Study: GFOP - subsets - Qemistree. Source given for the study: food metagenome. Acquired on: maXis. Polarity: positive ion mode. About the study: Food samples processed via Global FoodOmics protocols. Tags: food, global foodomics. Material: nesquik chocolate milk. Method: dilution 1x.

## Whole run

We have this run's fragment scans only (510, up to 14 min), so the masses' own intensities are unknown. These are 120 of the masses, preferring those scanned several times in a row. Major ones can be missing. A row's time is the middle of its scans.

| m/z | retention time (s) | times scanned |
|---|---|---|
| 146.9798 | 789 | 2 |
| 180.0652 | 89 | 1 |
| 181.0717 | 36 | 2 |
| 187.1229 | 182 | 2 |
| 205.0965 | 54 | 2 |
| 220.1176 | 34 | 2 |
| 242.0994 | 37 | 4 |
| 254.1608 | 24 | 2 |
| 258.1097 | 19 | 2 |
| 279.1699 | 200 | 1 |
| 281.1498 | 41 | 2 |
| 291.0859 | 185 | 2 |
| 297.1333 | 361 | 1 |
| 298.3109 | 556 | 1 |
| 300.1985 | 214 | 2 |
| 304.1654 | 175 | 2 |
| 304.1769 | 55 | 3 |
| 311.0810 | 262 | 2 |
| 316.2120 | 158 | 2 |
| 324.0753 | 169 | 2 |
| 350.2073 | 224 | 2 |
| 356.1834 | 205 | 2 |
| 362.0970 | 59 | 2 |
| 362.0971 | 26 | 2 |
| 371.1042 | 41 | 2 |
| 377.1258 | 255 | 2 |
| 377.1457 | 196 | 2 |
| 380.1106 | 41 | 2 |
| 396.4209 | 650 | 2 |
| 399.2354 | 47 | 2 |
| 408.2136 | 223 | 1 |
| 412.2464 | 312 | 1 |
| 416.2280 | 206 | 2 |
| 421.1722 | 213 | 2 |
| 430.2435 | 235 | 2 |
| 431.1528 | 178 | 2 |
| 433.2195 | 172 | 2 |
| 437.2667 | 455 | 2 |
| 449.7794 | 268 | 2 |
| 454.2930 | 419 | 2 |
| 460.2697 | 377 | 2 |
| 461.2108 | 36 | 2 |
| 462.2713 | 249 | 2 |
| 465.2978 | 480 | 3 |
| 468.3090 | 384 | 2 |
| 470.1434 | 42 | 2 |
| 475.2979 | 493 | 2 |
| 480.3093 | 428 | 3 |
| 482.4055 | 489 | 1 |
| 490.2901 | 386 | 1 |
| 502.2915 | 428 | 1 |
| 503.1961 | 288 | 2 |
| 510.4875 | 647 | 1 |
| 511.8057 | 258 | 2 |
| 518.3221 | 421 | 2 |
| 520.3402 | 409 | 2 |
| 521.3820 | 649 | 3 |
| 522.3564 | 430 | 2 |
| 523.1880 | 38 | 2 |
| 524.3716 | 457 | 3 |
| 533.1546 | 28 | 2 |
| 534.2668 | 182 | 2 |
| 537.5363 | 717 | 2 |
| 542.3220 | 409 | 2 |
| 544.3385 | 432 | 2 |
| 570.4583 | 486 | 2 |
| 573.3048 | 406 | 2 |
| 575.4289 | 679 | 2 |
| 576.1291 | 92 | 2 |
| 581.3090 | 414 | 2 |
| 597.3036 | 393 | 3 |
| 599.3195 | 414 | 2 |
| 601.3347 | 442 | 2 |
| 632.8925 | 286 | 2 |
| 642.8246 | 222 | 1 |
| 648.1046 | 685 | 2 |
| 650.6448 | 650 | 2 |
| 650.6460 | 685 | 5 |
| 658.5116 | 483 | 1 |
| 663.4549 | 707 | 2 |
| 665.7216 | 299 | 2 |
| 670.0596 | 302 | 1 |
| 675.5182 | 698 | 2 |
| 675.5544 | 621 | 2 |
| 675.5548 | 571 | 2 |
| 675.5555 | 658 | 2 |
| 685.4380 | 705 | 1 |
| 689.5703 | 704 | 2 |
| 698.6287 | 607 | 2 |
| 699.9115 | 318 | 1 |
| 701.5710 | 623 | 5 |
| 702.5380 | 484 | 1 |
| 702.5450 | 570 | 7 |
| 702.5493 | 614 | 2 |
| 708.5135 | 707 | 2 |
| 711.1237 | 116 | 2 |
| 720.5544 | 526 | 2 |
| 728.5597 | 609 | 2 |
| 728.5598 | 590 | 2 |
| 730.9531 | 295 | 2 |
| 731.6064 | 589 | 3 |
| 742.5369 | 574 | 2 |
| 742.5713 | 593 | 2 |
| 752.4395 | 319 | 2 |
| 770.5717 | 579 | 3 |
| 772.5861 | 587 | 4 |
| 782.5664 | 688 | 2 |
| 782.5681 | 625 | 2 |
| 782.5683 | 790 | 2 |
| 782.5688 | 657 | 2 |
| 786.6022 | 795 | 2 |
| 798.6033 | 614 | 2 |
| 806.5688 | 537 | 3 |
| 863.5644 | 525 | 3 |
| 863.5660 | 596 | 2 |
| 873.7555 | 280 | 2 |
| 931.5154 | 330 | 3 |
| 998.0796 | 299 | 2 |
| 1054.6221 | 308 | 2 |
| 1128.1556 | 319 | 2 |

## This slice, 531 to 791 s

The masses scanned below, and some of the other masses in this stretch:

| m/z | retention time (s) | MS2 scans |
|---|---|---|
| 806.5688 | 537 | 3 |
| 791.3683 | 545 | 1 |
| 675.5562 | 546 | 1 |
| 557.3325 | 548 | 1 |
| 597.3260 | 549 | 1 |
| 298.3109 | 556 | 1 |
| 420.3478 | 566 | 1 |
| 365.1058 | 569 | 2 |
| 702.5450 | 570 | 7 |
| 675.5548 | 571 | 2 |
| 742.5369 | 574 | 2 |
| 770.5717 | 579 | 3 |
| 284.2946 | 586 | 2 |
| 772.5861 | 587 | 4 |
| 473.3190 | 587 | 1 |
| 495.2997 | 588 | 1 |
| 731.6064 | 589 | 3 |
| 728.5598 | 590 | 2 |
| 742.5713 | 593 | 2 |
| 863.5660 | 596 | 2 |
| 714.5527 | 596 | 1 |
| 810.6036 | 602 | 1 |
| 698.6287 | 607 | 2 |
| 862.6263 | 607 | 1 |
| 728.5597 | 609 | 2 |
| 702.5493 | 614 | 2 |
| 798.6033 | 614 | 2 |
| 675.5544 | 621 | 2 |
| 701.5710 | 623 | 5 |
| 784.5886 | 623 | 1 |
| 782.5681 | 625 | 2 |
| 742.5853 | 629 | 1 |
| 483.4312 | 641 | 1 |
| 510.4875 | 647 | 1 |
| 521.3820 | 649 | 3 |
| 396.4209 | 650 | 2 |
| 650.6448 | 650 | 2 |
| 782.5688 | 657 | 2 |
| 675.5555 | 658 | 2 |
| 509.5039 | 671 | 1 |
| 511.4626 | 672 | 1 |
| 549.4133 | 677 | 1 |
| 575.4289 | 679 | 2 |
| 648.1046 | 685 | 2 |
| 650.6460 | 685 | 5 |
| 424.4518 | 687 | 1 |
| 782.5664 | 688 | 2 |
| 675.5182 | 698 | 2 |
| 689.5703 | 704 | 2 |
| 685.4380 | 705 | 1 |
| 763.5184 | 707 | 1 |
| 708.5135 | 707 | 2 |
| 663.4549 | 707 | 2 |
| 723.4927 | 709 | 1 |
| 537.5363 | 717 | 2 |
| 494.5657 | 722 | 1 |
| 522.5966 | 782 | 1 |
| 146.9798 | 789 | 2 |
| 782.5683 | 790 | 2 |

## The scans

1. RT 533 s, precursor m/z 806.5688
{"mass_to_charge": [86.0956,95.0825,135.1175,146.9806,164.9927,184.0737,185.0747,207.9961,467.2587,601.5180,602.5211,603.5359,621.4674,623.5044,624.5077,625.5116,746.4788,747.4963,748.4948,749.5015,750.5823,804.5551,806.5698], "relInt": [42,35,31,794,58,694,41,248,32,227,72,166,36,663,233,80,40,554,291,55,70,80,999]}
Composition C46H81NO8P+; not identified further. Estimated probability 0.95. Likely class: Glycerophospholipids.
Peak assignments:
806.5698 precursor
747.4963 C43H72O8P+
601.5180 C39H69O4+
184.0737 C5H15NO4P+
86.0956 C5H12N+

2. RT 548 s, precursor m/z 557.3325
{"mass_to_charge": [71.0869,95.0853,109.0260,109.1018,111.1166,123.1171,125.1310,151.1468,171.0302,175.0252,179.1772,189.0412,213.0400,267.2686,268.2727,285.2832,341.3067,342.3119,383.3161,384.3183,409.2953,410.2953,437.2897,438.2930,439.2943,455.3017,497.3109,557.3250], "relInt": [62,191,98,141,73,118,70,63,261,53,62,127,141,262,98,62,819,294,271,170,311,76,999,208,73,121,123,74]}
Likely formula C29H48O10 ([M+H]+, ion C29H49O10+). Estimated probability 0.85.
Possible structures for C29H50O11 [M+H-H2O]+ (probability):
CCCCCCCCCCCCCCCCCC(=O)OCC(O)COC(=O)C(OC(C)=O)C(OC(C)=O)C(=O)O 8%
CCCCCCCCCCCCCCCCCC(=O)OCC(CO)OC(=O)C(OC(C)=O)C(OC(C)=O)C(=O)O 4%
other 88%
Peak assignments:
557.3250 precursor
497.3109 C27H45O8+
455.3017 C25H43O7+
437.2897 C25H41O6+
409.2953 C24H41O5+
383.3161 C23H43O4+
267.2686 C18H35O+
213.0400 C9H9O6+
151.1468 C11H19+
123.1171 C9H15+
111.1166 C8H15+
109.1018 C8H13+
95.0853 C7H11+

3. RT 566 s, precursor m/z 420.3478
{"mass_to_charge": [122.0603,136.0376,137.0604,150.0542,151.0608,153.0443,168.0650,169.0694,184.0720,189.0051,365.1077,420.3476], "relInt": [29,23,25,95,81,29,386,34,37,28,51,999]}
Small ions: 137.0604 C8H9O2+, 122.0603 C7H8NO+. No formula scored well. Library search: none.

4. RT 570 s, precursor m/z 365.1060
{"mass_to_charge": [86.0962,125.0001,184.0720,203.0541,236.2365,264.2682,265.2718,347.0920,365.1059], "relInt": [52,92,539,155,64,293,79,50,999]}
Precursor loses C6H10O5 to 203.0541. Small ions: 86.0962 C5H12N+. No formula scored well. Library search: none.

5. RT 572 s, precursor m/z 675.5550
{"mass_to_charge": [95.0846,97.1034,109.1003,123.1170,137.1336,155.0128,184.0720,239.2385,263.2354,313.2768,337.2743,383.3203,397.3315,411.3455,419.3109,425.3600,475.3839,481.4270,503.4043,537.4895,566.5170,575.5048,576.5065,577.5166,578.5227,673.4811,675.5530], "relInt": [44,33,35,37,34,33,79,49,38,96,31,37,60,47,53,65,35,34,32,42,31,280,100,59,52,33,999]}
Tentative composition C40H76NaO6+. Estimated probability 0.64.
Peak assignments:
675.5530 precursor
575.5048 C37H67O4+
537.4895 C34H65O4+
503.4043 C30H56NaO4+
481.4270 C30H57O4+
419.3109 C24H44NaO4+
397.3315 C24H45O4+
337.2743 C21H37O3+
123.1170 C9H15+
109.1003 C8H13+
95.0846 C7H11+

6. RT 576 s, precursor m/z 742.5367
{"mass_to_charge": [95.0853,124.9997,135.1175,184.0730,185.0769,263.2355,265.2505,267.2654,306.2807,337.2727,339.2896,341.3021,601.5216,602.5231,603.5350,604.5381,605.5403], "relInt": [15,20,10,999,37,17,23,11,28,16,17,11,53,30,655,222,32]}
Tentative composition C41H77NO8P+. Estimated probability 0.57.
Peak assignments:
603.5350 C39H71O4+
184.0730 C5H15NO4P+

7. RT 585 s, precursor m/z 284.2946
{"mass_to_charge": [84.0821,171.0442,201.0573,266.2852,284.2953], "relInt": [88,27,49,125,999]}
Composition C18H38NO+; not identified further. A better scan would help confirm this.

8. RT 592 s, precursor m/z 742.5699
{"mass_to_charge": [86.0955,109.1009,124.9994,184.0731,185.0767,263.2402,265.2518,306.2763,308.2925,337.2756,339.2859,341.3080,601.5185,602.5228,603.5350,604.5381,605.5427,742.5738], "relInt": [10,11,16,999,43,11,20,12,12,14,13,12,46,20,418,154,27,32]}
Likely formula C42H80NO7P ([M+H]+, ion C42H81NO7P+). Estimated probability 0.94. Likely class: Glycerophospholipids.
Peak assignments:
742.5738 precursor
603.5350 C39H71O4+
601.5185 C39H69O4+
184.0731 C5H15NO4P+

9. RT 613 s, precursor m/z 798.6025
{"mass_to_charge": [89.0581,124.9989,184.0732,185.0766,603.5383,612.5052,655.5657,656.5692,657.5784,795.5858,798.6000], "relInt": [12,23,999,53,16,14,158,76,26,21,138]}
Tentative composition C45H85NO8P+. Estimated probability 0.89. Likely class: Glycerophospholipids.
Peak assignments:
798.6000 precursor
655.5657 C43H75O4+
184.0732 C5H15NO4P+

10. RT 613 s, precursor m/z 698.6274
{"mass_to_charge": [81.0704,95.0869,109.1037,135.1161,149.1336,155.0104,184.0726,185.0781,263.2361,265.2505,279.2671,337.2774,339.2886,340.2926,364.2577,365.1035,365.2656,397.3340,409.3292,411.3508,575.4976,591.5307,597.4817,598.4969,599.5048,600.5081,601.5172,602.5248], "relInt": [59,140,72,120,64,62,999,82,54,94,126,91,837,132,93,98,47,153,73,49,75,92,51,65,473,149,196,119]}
Small ions: 135.1161 C10H15+, 81.0704 C6H9+. No formula scored well. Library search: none.

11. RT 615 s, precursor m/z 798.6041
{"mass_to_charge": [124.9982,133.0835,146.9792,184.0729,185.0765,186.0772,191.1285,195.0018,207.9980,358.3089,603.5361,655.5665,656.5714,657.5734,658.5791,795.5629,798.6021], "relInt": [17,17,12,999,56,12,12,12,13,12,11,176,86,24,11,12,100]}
Tentative composition C45H85NO8P+. Estimated probability 0.89. Likely class: Glycerophospholipids.
Peak assignments:
798.6021 precursor
655.5665 C43H75O4+
184.0729 C5H15NO4P+

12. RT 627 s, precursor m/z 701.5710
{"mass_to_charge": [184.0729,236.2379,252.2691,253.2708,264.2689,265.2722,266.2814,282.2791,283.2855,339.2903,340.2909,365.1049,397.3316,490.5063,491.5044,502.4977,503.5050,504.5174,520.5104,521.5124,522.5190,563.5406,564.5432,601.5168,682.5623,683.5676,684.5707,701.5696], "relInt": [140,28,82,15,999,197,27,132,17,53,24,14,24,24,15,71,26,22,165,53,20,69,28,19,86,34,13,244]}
A weak lead: HexCer 34:1;O2, C40H77NO8, [M+H]+. What was isolated is the M+1 isotope of that ion. Estimated probability 0.61.

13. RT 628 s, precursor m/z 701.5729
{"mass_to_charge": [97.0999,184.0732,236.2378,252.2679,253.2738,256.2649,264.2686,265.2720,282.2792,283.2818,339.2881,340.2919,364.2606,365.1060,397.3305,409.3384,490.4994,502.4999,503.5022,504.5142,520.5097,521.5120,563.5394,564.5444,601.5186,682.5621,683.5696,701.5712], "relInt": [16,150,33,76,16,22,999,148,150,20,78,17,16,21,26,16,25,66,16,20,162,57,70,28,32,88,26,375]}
Probably HexCer 34:1;O2, C40H77NO8, as [M+H]+. What was isolated is the M+1 isotope of that ion. Estimated probability 0.72.

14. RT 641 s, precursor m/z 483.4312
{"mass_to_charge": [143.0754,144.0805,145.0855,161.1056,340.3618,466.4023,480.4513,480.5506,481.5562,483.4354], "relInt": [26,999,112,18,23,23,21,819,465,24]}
[M+H]+ of C32H54N2O; a weak lead is Tryptamide 482.4, CCCCCCCCCCCCCCCCCCCCCC(=O)NCCc1c[nH]c2ccccc12 or something close to it. Much of the strong signal is not assigned to this ion.

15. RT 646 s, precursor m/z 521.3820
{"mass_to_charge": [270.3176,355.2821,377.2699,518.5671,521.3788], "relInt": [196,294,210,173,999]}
Composition C29H54NaO6+; not identified further. A better scan would help confirm this.

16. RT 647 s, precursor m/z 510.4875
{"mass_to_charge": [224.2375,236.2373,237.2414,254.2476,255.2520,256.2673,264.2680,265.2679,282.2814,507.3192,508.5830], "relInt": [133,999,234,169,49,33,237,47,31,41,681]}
Probably Cer 32:1;O2, C32H63NO3, as [M+H]+. Estimated probability 0.71.
Peak assignments:
264.2680 C18H34N+
254.2476 C16H32NO+
236.2373 C16H30N+
224.2375 C15H30N+

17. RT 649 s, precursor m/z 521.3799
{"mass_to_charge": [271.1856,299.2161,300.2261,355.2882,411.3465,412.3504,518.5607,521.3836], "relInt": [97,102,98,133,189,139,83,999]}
Composition C29H54NaO6+; not identified further. A better scan would help confirm this.

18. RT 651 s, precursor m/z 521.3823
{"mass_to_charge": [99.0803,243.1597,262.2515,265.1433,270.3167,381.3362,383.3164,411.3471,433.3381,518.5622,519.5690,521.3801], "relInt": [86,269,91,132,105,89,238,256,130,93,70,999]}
Likely formula C29H54O6 ([M+Na]+, ion C29H54NaO6+). Estimated probability 0.90. Likely class: Glycerolipids. A better scan would help confirm this.
Peak assignments:
521.3801 precursor
411.3471 C25H47O4+
383.3164 C23H43O4+
381.3362 C24H45O3+
265.1433 C15H21O4+
243.1597 C13H23O4+
99.0803 C6H11O+

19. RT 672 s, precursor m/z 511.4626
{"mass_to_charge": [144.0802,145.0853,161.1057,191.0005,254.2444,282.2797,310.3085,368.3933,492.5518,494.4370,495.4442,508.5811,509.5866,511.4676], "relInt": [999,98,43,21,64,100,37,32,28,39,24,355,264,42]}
[M+H]+ of C34H58N2O; probably tryptamine-C24:0, CCCCCCCCCCCCCCCCCCCCCCCC(=O)NCCc1c[nH]c2ccccc12 or a near isomer. Estimated probability 0.81.
Peak assignments:
282.2797 C18H36NO+
144.0802 C10H10N+

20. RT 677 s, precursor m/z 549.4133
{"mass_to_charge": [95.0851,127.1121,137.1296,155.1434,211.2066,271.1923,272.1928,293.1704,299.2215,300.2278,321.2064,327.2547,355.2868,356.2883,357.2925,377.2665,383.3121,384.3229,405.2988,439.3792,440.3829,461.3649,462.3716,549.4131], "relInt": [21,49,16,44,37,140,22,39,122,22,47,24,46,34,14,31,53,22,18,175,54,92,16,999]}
Tentative composition C31H58NaO6+.
Peak assignments:
549.4131 precursor
439.3792 C27H51O4+
405.2988 C23H42NaO4+
377.2665 C21H38NaO4+
299.2215 C17H31O4+
293.1704 C15H26NaO4+
155.1434 C10H19O+
127.1121 C8H15O+
95.0851 C7H11+

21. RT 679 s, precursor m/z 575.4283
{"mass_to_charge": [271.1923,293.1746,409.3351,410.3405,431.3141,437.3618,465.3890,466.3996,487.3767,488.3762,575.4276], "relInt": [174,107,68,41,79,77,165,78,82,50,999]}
Composition C33H60NaO6+; not identified further. Estimated probability 0.98. Likely class: Glycerolipids.
Peak assignments:
575.4276 precursor
465.3890 C27H54NaO4+
431.3141 C25H44NaO4+
293.1746 C17H25O4+

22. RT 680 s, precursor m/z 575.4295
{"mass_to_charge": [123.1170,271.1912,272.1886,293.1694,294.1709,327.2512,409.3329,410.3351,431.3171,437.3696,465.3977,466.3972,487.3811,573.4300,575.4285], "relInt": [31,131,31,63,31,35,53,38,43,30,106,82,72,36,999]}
Composition C33H60NaO6+; not identified further. A better scan would help confirm this.

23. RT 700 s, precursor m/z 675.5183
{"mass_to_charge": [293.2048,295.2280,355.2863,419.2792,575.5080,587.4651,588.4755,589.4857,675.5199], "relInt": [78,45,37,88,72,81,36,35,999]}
Composition C39H72NaO7+; not identified further. A better scan would help confirm this.

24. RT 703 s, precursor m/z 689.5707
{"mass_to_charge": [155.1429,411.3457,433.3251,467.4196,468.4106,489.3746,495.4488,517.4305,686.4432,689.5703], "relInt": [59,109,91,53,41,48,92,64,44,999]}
Tentative composition C41H78NaO6+. Estimated probability 0.59.
Peak assignments:
689.5703 precursor
467.4196 C31H56NaO+
433.3251 C25H46NaO4+
155.1429 C10H19O+

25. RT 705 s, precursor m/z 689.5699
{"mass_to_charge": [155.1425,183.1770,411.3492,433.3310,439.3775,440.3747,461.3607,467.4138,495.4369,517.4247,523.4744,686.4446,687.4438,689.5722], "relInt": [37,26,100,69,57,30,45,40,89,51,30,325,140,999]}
Composition C41H78NaO6+; not identified further.

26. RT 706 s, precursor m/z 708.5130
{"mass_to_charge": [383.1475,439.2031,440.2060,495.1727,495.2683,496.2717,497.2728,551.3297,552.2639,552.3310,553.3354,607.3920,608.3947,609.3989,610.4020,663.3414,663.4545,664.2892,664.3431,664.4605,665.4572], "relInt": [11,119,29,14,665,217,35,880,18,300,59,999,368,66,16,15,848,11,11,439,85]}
Precursor loses C2H7N to 663.4545. Ranked ion formulas (unconfirmed): C37H75NO9P+, score 0.13. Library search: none.

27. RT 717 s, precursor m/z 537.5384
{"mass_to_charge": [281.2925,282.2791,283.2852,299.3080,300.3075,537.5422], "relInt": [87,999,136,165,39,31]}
[M+H]+ of C34H68N2O2; a weak lead is N-[2-(hexadecanoylamino)ethyl]hexadecanamide, CCCCCCCCCCCCCCCC(=O)NCCNC(=O)CCCCCCCCCCCCCCC or something close to it. Estimated probability 0.68. Likely class: Fatty Acyls.
Peak assignments:
282.2791 C18H36NO+
281.2925 C18H37N2+

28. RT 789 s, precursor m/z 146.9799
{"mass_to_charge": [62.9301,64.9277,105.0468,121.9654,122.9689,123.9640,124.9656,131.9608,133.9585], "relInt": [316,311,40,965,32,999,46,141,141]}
Reads as inorganic or metal-containing ion. Estimated probability 0.80.

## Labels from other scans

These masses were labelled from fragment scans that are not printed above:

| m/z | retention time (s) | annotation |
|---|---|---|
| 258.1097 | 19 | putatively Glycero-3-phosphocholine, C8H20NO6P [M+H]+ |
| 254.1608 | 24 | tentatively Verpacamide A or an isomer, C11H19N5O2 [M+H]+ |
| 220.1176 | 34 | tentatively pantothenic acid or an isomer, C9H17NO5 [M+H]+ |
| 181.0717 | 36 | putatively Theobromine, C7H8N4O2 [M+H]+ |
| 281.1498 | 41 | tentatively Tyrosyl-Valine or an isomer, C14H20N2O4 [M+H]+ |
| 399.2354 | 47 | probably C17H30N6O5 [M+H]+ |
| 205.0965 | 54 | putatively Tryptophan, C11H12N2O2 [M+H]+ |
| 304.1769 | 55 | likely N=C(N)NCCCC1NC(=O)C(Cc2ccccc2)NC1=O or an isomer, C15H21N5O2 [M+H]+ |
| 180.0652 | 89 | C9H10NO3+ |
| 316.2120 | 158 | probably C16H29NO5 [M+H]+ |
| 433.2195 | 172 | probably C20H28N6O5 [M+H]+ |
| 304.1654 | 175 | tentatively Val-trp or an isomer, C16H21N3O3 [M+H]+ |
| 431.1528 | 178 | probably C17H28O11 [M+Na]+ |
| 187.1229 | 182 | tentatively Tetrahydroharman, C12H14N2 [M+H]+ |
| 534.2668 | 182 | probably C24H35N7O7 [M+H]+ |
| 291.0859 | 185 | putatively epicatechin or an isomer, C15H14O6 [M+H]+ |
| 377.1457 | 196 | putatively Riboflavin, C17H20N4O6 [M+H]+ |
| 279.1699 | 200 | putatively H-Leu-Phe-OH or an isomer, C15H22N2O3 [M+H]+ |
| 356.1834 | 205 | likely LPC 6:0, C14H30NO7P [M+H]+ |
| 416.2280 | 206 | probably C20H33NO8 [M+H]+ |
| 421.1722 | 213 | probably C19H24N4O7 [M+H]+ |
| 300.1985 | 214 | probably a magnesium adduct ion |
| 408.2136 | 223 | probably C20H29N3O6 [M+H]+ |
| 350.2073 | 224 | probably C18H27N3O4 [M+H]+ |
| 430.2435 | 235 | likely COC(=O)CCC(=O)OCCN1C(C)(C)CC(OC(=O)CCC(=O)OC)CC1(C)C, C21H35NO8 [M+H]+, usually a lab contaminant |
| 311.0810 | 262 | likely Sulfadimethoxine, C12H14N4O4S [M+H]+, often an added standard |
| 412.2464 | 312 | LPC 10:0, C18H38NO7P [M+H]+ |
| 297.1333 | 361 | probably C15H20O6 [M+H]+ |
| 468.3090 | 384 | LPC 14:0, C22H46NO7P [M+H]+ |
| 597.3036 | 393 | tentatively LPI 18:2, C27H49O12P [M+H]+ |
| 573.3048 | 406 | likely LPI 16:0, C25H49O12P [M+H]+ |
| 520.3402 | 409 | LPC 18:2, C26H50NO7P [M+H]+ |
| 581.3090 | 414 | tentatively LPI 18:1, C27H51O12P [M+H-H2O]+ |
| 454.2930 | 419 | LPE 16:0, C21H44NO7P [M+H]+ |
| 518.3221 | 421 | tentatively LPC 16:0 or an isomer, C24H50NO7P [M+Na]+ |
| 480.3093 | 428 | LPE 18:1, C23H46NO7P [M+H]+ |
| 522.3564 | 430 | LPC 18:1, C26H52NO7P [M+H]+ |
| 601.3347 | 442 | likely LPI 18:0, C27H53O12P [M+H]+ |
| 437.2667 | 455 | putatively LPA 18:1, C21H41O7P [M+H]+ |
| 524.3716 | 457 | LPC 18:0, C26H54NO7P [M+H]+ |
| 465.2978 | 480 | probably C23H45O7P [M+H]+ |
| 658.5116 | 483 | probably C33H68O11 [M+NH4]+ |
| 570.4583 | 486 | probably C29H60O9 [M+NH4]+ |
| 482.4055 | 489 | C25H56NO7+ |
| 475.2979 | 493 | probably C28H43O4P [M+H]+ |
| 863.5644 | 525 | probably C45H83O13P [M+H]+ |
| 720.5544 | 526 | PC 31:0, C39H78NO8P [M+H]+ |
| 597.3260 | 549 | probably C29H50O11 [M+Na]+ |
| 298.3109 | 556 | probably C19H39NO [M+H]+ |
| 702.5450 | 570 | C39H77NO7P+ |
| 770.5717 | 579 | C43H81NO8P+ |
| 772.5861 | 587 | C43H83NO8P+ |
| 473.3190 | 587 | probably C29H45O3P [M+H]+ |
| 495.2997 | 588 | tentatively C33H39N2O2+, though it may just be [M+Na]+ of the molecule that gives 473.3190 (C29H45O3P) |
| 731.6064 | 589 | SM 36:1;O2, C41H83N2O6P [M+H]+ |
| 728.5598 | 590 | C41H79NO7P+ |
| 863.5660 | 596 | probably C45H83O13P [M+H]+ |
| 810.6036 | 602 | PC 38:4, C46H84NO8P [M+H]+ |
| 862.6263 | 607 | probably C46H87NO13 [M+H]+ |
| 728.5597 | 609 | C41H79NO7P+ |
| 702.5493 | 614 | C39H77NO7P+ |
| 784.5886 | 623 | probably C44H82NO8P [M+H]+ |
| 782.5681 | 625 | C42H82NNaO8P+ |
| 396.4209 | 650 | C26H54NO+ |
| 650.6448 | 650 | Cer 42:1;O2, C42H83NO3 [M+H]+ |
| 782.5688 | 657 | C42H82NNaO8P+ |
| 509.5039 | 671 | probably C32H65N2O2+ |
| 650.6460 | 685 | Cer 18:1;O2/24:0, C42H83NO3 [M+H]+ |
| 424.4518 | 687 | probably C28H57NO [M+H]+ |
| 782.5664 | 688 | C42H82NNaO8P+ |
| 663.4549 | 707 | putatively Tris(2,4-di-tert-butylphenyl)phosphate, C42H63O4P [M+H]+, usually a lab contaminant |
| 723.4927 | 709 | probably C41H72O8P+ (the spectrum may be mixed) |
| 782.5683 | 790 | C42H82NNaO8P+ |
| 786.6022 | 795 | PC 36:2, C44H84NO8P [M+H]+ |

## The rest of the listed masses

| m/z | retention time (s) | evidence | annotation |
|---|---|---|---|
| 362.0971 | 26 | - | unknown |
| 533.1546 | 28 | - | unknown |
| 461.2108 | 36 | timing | probably [2M+Na]+ of the molecule that gives 220.1176 (tentatively pantothenic acid or an isomer) |
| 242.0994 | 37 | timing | probably [M+Na]+ of the molecule that gives 220.1176 (tentatively pantothenic acid or an isomer) |
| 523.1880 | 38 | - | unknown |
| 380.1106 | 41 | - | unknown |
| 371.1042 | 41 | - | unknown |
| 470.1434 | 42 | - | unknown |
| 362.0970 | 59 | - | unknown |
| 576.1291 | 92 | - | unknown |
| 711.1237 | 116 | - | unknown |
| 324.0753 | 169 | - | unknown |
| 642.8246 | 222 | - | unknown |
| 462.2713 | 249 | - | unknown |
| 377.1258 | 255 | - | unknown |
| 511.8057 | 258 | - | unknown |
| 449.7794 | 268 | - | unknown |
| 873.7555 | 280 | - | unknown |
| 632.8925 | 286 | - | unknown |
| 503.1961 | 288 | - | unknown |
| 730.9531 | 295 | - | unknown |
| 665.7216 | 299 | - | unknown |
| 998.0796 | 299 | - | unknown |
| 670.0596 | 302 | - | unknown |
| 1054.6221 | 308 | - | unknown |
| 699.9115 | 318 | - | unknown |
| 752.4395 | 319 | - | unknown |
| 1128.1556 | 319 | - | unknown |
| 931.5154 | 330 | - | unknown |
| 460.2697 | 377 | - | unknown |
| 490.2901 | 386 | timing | probably [M+Na]+ of the molecule that gives 468.3090 (LPC 14:0) |
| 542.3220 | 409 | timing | probably [M+Na]+ of the molecule that gives 520.3402 (LPC 18:2) |
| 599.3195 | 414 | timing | probably [M+H]+ of the molecule that gives 581.3090 (tentatively LPI 18:1) |
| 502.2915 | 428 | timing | probably [M+Na]+ of the molecule that gives 480.3093 (LPE 18:1) |
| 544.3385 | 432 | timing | probably [M+Na]+ of the molecule that gives 522.3564 (LPC 18:1) |
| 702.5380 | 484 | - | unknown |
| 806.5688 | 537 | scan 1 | C46H81NO8P+ |
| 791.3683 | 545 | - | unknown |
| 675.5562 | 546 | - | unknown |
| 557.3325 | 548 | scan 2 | probably C29H48O10 [M+H]+ |
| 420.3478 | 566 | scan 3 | unknown |
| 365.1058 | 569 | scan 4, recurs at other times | unknown (perhaps background, or a peak's tail) |
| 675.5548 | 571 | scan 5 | tentatively C40H76NaO6+ |
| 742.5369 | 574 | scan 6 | tentatively C41H77NO8P+ |
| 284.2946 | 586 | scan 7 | probably C18H38NO+ |
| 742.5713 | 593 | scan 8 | probably C42H80NO7P [M+H]+ |
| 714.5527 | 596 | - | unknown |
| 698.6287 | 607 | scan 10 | unknown |
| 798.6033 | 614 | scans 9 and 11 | tentatively C45H85NO8P+ |
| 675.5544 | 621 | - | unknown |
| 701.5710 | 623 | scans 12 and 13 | perhaps an isotope peak of C40H78NO8+ |
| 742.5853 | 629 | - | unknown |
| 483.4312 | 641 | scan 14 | tentatively Tryptamide 482.4 or an isomer, C32H54N2O [M+H]+ (the spectrum may be mixed) |
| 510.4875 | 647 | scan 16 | likely Cer 32:1;O2, C32H63NO3 [M+H]+ |
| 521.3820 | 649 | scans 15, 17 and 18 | probably C29H54O6 [M+Na]+ |
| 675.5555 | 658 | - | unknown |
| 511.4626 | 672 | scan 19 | likely tryptamine-C24:0 or an isomer, C34H58N2O [M+H]+ |
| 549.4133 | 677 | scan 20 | tentatively C31H58NaO6+ |
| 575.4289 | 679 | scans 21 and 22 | C33H60NaO6+ |
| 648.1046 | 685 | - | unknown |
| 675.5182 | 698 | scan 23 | probably C39H72NaO7+ |
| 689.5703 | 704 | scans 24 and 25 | tentatively C41H78NaO6+ |
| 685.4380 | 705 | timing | probably [M+Na]+ of the molecule that gives 663.4549 (putatively Tris(2,4-di-tert-butylphenyl)phosphate), usually a lab contaminant |
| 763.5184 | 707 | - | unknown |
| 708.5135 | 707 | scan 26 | unknown |
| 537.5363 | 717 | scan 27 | tentatively N-[2-(hexadecanoylamino)ethyl]hexadecanamide or an isomer, C34H68N2O2 [M+H]+, usually a lab contaminant |
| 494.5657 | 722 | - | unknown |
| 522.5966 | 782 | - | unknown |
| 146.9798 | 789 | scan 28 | probably an inorganic or metal-containing ion |

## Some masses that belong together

- At 34 s, 3 masses probably come from one molecule, tentatively pantothenic acid or an isomer (C9H17NO5): 220.1176 [M+H]+, 242.0994 [M+Na]+ and 461.2108 [2M+Na]+.
- At 384 s, 2 masses probably come from one molecule, LPC 14:0 (C22H46NO7P): 468.3090 [M+H]+ and 490.2901 [M+Na]+.
- At 409 s, 2 masses probably come from one molecule, LPC 18:2 (C26H50NO7P): 520.3402 [M+H]+ and 542.3220 [M+Na]+.
- At 414 s, 2 masses probably come from one molecule, tentatively LPI 18:1 (C27H51O12P): 581.3090 [M+H-H2O]+ and 599.3195 [M+H]+.
- At 428 s, 2 masses probably come from one molecule, LPE 18:1 (C23H46NO7P): 480.3093 [M+H]+ and 502.2915 [M+Na]+.
- At 430 s, 2 masses probably come from one molecule, LPC 18:1 (C26H52NO7P): 522.3564 [M+H]+ and 544.3385 [M+Na]+.
- At 707 s, 2 masses probably come from one molecule, putatively Tris(2,4-di-tert-butylphenyl)phosphate (C42H63O4P), usually a lab contaminant: 663.4549 [M+H]+ and 685.4380 [M+Na]+.